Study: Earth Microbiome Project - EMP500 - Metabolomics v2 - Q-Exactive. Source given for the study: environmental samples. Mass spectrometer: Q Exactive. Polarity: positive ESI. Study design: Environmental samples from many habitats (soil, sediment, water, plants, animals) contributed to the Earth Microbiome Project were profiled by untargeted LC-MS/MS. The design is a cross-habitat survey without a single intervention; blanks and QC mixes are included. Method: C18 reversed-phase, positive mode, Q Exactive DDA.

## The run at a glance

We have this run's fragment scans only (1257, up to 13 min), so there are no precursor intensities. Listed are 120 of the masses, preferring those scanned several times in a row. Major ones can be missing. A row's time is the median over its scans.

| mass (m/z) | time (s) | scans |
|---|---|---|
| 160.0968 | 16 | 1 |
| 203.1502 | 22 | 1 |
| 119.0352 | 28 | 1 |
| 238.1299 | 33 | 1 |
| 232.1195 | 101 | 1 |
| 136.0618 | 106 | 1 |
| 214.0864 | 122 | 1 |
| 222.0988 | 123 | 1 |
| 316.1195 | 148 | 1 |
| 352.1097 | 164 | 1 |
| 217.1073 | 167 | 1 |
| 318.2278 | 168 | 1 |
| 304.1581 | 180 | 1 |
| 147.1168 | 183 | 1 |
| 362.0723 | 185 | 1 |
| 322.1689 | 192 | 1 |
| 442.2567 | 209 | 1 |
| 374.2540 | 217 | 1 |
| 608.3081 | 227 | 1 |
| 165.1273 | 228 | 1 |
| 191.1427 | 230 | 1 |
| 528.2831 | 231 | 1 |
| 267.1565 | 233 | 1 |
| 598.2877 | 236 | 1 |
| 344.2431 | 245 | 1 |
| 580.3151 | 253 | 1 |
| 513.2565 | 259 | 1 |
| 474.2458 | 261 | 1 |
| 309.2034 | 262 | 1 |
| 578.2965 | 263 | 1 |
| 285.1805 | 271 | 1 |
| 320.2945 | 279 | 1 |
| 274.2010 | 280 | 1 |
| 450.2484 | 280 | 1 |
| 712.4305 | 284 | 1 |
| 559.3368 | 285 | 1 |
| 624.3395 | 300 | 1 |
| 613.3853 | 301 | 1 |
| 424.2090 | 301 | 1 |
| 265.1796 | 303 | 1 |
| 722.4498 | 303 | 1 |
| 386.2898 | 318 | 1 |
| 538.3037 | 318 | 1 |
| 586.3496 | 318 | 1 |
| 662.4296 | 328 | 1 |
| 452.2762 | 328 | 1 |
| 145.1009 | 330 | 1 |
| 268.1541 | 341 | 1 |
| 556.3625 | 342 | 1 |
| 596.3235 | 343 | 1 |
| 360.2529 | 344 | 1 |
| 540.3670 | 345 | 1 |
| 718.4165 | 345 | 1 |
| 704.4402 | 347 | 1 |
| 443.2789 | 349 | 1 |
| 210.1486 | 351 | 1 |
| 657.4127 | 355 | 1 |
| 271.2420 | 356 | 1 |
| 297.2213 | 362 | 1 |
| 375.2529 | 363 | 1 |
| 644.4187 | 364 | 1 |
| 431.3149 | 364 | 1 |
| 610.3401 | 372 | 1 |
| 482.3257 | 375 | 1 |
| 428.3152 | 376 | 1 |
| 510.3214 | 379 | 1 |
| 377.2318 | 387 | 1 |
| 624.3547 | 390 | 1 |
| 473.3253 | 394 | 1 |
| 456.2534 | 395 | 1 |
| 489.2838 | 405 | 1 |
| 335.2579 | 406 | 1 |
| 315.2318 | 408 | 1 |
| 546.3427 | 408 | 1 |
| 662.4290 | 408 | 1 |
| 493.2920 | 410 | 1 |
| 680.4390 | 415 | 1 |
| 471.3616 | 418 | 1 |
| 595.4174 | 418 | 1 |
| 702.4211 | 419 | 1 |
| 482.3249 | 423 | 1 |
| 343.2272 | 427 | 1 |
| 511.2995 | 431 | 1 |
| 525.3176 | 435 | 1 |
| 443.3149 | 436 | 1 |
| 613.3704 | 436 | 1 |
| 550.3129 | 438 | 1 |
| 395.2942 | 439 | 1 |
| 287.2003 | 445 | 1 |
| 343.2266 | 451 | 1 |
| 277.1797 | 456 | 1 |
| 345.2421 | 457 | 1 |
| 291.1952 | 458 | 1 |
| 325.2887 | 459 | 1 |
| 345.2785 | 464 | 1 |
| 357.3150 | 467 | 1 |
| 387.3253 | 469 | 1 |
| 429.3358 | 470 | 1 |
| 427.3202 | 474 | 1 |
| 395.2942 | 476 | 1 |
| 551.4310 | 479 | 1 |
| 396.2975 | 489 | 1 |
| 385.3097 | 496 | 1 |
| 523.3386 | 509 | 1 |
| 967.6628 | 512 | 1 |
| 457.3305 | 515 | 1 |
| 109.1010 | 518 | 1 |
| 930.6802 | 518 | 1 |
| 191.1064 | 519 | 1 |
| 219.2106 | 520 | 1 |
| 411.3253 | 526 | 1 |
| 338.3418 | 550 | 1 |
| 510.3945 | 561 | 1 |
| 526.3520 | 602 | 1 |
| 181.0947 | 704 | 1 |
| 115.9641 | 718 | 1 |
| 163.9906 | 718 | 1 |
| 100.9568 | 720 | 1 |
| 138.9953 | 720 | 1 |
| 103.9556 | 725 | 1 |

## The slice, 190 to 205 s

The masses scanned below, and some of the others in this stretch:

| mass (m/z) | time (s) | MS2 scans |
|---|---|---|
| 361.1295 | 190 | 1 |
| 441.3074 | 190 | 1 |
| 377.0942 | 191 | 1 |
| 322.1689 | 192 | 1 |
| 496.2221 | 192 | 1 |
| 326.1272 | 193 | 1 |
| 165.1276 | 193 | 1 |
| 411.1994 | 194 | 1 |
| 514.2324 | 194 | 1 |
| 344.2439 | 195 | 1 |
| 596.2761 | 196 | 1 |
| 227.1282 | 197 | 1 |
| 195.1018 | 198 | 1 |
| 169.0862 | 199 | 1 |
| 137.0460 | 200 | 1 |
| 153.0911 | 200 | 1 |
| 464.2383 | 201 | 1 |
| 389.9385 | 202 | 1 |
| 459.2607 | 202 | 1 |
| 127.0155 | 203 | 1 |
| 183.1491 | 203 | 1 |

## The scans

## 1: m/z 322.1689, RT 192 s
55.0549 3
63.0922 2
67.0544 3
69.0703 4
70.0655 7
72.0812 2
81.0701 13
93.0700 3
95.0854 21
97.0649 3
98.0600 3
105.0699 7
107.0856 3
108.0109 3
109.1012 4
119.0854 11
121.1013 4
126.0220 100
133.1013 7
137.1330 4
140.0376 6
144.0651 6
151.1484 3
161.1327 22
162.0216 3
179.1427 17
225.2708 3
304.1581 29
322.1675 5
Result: C14H28NO5S+; most likely C14H27NO5S as [M+H]+. No structure assigned. (p = 0.94). Likely class: Fatty Acyls.
Possible structures for C14H27NO5S [M+H]+ (probability):
CC(=O)CCCCCCCCCC(=O)NCCS(=O)(=O)O (in silico) 0.17
not listed 0.83
Fragment ions:
70.0655 C4H8N+
81.0701 C6H9+
95.0854 C7H11+
105.0699 C8H9+
109.1012 C8H13+
119.0854 C9H11+
126.0220 C2H8NO3S+
137.1330 C10H17+
140.0376 C3H10NO3S+
144.0651 C6H10NO3+
161.1327 C12H17+
179.1427 C12H19O+
304.1581 C14H26NO4S+ (H2O lost)
322.1675 C14H28NO5S+ precursor

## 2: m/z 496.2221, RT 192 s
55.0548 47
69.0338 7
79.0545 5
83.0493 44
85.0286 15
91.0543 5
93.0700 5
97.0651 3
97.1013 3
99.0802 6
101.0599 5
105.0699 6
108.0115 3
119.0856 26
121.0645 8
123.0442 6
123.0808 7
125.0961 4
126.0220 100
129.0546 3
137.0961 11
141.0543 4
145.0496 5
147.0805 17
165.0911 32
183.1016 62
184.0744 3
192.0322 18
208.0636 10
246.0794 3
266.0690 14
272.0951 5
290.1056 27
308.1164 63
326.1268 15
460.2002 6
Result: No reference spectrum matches. Ranked ion formulas (unconfirmed): C21H38NO10S+, score 0.31. Small ions: 145.0496 C6H9O4+, 137.0961 C9H13O+, 123.0808 C8H11O+, 123.0442 C7H7O2+, 121.0645 C8H9O+, 119.0856 C9H11+, 105.0699 C8H9+, 99.0802 C6H11O+, 93.0700 C7H9+, 91.0543 C7H7+, 85.0286 C4H5O2+, 83.0493 C5H7O+, 69.0338 C4H5O+, 55.0548 C4H7+.

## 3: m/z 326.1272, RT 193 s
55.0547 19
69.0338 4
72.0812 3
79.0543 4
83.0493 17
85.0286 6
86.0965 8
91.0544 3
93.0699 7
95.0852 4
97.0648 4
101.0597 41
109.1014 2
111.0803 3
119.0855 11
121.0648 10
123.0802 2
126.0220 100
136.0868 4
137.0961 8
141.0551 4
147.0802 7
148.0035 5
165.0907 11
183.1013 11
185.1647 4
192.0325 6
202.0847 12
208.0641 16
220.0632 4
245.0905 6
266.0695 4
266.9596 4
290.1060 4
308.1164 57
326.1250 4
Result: C12H24NO7S+; most likely C12H23NO7S as [M+H]+. No structure assigned. (p = 0.85).
Fragment ions:
55.0547 C4H7+
69.0338 C4H5O+
79.0543 C6H7+
83.0493 C5H7O+
85.0286 C4H5O2+
86.0965 C5H12N+
93.0699 C7H9+
95.0852 C7H11+
97.0648 C6H9O+
101.0597 C5H9O2+
119.0855 C9H11+
121.0648 C8H9O+
126.0220 C2H8NO3S+
137.0961 C9H13O+
141.0551 C7H9O3+
147.0802 C10H11O+
165.0907 C10H13O2+
183.1013 C10H15O3+
192.0325 C6H10NO4S+
208.0641 C7H14NO4S+
220.0632 C8H14NO4S+
308.1164 C12H22NO6S+ (H2O lost)
326.1250 C12H24NO7S+ precursor

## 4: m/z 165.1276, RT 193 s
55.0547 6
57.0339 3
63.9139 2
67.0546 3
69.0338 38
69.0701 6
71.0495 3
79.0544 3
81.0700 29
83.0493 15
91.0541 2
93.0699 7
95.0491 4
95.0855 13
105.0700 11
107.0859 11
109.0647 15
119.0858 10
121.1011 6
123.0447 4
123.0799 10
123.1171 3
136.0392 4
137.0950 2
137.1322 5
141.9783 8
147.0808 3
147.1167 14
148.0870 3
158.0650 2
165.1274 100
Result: Composition C11H17O+; not identified further. (p = 1.00).
Fragment ions:
55.0547 C4H7+
57.0339 C3H5O+
67.0546 C5H7+ (C6H10O lost)
69.0338 C4H5O+ (C7H12 lost)
69.0701 C5H9+ (C6H8O lost)
71.0495 C4H7O+ (C7H10 lost)
79.0544 C6H7+ (C5H10O lost)
81.0700 C6H9+ (C5H8O lost)
83.0493 C5H7O+ (C6H10 lost)
91.0541 C7H7+ (C4H10O lost)
93.0699 C7H9+ (C4H8O lost)
95.0491 C6H7O+ (C5H10 lost)
95.0855 C7H11+ (C4H6O lost)
105.0700 C8H9+ (C3H8O lost)
107.0859 C8H11+ (C3H6O lost)
109.0647 C7H9O+ (C4H8 lost)
119.0858 C9H11+ (C2H6O lost)
123.0799 C8H11O+ (C3H6 lost)
137.1322 C10H17+ (CO lost)
147.1167 C11H15+ (H2O lost)
165.1274 C11H17O+ precursor

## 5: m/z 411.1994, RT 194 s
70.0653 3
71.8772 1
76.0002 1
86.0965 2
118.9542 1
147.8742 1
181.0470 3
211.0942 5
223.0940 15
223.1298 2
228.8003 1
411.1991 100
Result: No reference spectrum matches. No confident formula. Small ions: 86.0965 C5H12N+, 70.0653 C4H8N+. Commonly read as 70.0653 (proline immonium), though other structures fit.

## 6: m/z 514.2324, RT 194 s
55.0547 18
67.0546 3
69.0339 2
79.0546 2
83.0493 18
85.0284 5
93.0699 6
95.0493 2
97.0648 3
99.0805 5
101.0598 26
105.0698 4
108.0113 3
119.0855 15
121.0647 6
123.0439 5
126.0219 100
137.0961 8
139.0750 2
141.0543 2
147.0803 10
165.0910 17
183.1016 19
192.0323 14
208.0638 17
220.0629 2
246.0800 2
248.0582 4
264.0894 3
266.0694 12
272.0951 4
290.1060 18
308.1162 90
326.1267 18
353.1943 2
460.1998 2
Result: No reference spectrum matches. No confident formula. Small ions: 137.0961 C9H13O+, 123.0439 C7H7O2+, 121.0647 C8H9O+, 119.0855 C9H11+, 101.0598 C5H9O2+, 99.0805 C6H11O+, 93.0699 C7H9+, 85.0284 C4H5O2+, 83.0493 C5H7O+, 55.0547 C4H7+.

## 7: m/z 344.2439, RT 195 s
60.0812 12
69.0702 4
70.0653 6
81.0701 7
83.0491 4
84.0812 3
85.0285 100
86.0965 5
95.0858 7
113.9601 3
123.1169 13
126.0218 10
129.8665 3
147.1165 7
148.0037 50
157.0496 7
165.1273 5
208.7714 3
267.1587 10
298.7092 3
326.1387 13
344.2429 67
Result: CAR 11:1;O, C18H33NO5, [M+H]+; acylcarnitine by its class-specific fragments.
Fragment ions:
60.0812 C3H10N+
70.0653 C4H8N+
81.0701 C6H9+
85.0285 C4H5O2+
86.0965 C5H12N+
95.0858 C7H11+
147.1165 C11H15+
157.0496 C7H9O4+
165.1273 C11H17O+
267.1587 C15H23O4+
344.2429 C18H34NO5+ precursor

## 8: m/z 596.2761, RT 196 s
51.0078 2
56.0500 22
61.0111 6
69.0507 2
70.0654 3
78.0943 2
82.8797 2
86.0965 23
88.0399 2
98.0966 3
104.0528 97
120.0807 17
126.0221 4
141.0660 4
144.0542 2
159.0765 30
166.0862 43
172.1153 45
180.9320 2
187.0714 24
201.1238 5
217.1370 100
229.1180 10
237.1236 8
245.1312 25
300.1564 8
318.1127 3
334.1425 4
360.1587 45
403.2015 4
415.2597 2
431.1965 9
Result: C27H42N5O8S+; most likely C27H41N5O8S as [M+H]+. No structure assigned. (p = 0.99).
Possible structures for C27H41N5O8S [M+H]+ (probability):
CSCCC(N)C(=O)NC(CC(C)C)C(=O)NC(CC(=O)O)C(=O)NC(C)C(=O)NC(Cc1ccccc1)C(=O)O (in silico) 0.19
not listed 0.81
Fragment ions:
56.0500 C3H6N+
61.0111 C2H5S+
86.0965 C5H12N+
104.0528 C4H10NS+
120.0807 C8H10N+
126.0221 C2H8NO3S+
141.0660 C6H9N2O2+
159.0765 C6H11N2O3+
166.0862 C9H12NO2+
172.1153 C9H18NS+
187.0714 C7H11N2O4+
201.1238 C9H17N2O3+
217.1370 C10H21N2OS+
229.1180 C10H17N2O4+
237.1236 C12H17N2O3+
245.1312 C11H21N2O2S+
334.1425 C13H24N3O5S+
360.1587 C15H26N3O5S+

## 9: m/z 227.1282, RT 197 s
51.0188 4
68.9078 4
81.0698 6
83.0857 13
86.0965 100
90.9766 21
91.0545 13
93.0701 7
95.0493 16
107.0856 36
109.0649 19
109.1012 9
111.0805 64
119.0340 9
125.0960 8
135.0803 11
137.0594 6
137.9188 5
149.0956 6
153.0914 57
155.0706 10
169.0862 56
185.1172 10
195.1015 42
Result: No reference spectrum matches. No confident formula. Precursor loses CH4O to 195.1015. Small ions: 169.0862 C9H13O3+, 155.0706 C8H11O3+, 153.0914 C9H13O2+, 135.0803 C9H11O+, 125.0960 C8H13O+, 119.0340 C4H7O4+, 111.0805 C7H11O+, 109.1012 C8H13+, 109.0649 C7H9O+, 107.0856 C8H11+, 95.0493 C6H7O+, 93.0701 C7H9+, 91.0545 C7H7+, 86.0965 C5H12N+, 83.0857 C6H11+, 81.0698 C6H9+. Commonly read as 86.0965 (leucine or isoleucine immonium), though other structures fit.

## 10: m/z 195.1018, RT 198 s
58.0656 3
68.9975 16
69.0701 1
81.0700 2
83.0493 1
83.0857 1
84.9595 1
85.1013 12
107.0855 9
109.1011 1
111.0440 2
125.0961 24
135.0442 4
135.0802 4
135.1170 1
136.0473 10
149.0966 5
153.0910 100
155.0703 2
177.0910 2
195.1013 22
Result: Composition C11H15O3+; not identified further. (p = 1.00).
Fragment ions:
68.9975 C3HO2+
107.0855 C8H11+ (C3H4O3 lost)
125.0961 C8H13O+ (C3H2O2 lost)
149.0966 C10H13O+ (CH2O2 lost)
153.0910 C9H13O2+ (C2H2O lost)
195.1013 C11H15O3+ precursor

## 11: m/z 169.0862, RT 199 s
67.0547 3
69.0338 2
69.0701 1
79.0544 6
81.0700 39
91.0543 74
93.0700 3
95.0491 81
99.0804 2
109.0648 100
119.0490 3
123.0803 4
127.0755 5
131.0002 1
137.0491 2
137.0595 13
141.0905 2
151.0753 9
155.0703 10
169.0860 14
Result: Composition C9H13O3+; not identified further. (p = 1.00).
Fragment ions:
79.0544 C6H7+ (C3H6O3 lost)
81.0700 C6H9+ (C3H4O3 lost)
91.0543 C7H7+ (C2H6O3 lost)
95.0491 C6H7O+ (C3H6O2 lost)
109.0648 C7H9O+ (C2H4O2 lost)
127.0755 C7H11O2+ (C2H2O lost)
137.0595 C8H9O2+ (CH4O lost)
151.0753 C9H11O2+ (H2O lost)
155.0703 C8H11O3+ (CH2 lost)
169.0860 C9H13O3+ precursor

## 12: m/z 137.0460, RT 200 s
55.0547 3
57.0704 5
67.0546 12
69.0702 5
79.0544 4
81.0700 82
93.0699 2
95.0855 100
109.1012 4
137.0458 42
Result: Composition C5H5N4O+; not identified further. Some main peaks are unassigned, so the spectrum may be mixed.

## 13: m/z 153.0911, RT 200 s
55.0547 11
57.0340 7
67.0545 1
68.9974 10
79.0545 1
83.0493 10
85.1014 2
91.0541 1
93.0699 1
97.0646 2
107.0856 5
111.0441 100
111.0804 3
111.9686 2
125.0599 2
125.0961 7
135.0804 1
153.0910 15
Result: Composition C9H13O2+; not identified further. (p = 1.00).
Fragment ions:
55.0547 C4H7+ (C5H6O2 lost)
57.0340 C3H5O+ (C6H8O lost)
68.9974 C3HO2+ (C6H12 lost)
83.0493 C5H7O+ (C4H6O lost)
107.0856 C8H11+ (CH2O2 lost)
111.0441 C6H7O2+ (C3H6 lost)
125.0961 C8H13O+ (CO lost)
153.0910 C9H13O2+ precursor

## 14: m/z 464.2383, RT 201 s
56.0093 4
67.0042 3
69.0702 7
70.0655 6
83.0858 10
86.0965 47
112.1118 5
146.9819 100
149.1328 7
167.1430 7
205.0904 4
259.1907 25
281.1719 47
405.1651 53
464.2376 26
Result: Tentatively the lipid LPC 11:0;O (C19H40NO8P, [M+Na]+). (p = 0.77).
Fragment ions:
69.0702 C5H9+
70.0655 C4H8N+
83.0858 C6H11+
86.0965 C5H12N+
112.1118 C7H14N+
146.9819 C2H5NaO4P+
149.1328 C11H17+
167.1430 C11H19O+
259.1907 C14H27O4+
281.1719 C14H26NaO4+
405.1651 C16H31NaO8P+ (C3H9N lost)
464.2376 C19H40NNaO8P+ precursor

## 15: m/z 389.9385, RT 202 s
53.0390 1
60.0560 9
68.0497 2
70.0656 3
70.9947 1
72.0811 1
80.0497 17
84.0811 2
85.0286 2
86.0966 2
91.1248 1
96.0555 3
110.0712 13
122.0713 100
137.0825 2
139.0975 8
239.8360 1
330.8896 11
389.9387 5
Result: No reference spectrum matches. No confident formula. Small ions: 139.0975 C6H11N4+, 122.0713 C6H8N3+, 110.0712 C5H8N3+, 80.0497 C5H6N+.

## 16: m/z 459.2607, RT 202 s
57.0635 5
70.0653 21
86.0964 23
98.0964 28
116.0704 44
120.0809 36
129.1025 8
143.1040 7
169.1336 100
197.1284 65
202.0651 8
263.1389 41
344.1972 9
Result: C24H35N4O5+; most likely C24H34N4O5 as [M+H]+. No structure assigned. (p = 0.97).
Possible structures for C24H34N4O5 [M+H]+ (probability):
CC(C)C(N)C(=O)N1CCCC1C(=O)NC(Cc1ccccc1)C(=O)N1CCCC1C(=O)O (in silico) 0.18
not listed 0.82
Fragment ions:
70.0653 C4H8N+
86.0964 C5H12N+
98.0964 C6H12N+
116.0704 C5H10NO2+
120.0809 C8H10N+
129.1025 C6H13N2O+
169.1336 C9H17N2O+
197.1284 C10H17N2O2+
202.0651 C15H8N+
263.1389 C14H19N2O3+
344.1972 C19H26N3O3+

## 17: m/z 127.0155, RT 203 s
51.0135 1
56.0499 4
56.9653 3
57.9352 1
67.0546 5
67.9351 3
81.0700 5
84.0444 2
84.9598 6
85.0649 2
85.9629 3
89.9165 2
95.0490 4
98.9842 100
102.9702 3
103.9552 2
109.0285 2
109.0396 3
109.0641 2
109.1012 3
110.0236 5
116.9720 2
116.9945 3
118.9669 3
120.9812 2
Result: [M+H]+ of C2H7O4P; best candidate, uncertain: Ethyl dihydrogen phosphate, CCOP(=O)(O)O. (p = 0.61).
Possible structures for C2H7O4P [M+H]+ (probability):
Ethyl dihydrogen phosphate, CCOP(=O)(O)O 0.61
not listed 0.39
Fragment ions:
98.9842 H4O4P+ (C2H4 lost)

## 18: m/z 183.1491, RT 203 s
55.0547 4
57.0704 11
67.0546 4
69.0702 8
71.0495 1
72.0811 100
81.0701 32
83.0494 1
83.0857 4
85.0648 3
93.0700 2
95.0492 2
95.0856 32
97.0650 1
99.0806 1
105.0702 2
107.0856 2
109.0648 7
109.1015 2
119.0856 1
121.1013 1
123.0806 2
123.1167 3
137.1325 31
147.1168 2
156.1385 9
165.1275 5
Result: C10H19N2O+; most likely C10H18N2O as [M+H]+. No structure assigned. (p = 0.97).
Fragment ions:
57.0704 C4H9+
67.0546 C5H7+
69.0702 C5H9+
72.0811 C4H10N+
81.0701 C6H9+
95.0856 C7H11+ (C3H8N2O lost)
109.0648 C7H9O+ (C3H10N2 lost)
156.1385 C9H18NO+ (HCN lost)

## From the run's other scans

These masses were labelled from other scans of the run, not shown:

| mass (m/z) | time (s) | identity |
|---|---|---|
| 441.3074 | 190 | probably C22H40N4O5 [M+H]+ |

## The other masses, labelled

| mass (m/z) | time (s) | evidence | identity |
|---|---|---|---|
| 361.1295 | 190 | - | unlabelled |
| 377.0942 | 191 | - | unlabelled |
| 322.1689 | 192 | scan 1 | probably C14H27NO5S [M+H]+ |
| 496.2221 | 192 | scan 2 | unlabelled |
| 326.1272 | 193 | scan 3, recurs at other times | probably C12H23NO7S [M+H]+ (perhaps background, or a peak's tail) |
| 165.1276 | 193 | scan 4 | C11H17O+ |
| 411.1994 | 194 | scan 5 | unlabelled |
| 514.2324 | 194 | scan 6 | unlabelled |
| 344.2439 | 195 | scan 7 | CAR 11:1;O, C18H33NO5 [M+H]+ |
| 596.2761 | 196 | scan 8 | probably C27H41N5O8S [M+H]+ |
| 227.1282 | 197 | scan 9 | unlabelled |
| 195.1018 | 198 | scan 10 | C11H15O3+ |
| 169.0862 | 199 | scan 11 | C9H13O3+ |
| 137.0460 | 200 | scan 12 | probably C5H5N4O+ (the spectrum may be mixed) |
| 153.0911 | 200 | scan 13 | C9H13O2+ |
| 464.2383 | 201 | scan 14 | tentatively LPC 11:0;O, C19H40NO8P [M+Na]+ |
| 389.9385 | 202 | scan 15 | unlabelled |
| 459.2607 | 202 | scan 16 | probably C24H34N4O5 [M+H]+ |
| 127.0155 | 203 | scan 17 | tentatively Ethyl dihydrogen phosphate, C2H7O4P [M+H]+ |
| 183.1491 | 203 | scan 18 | probably C10H18N2O [M+H]+ |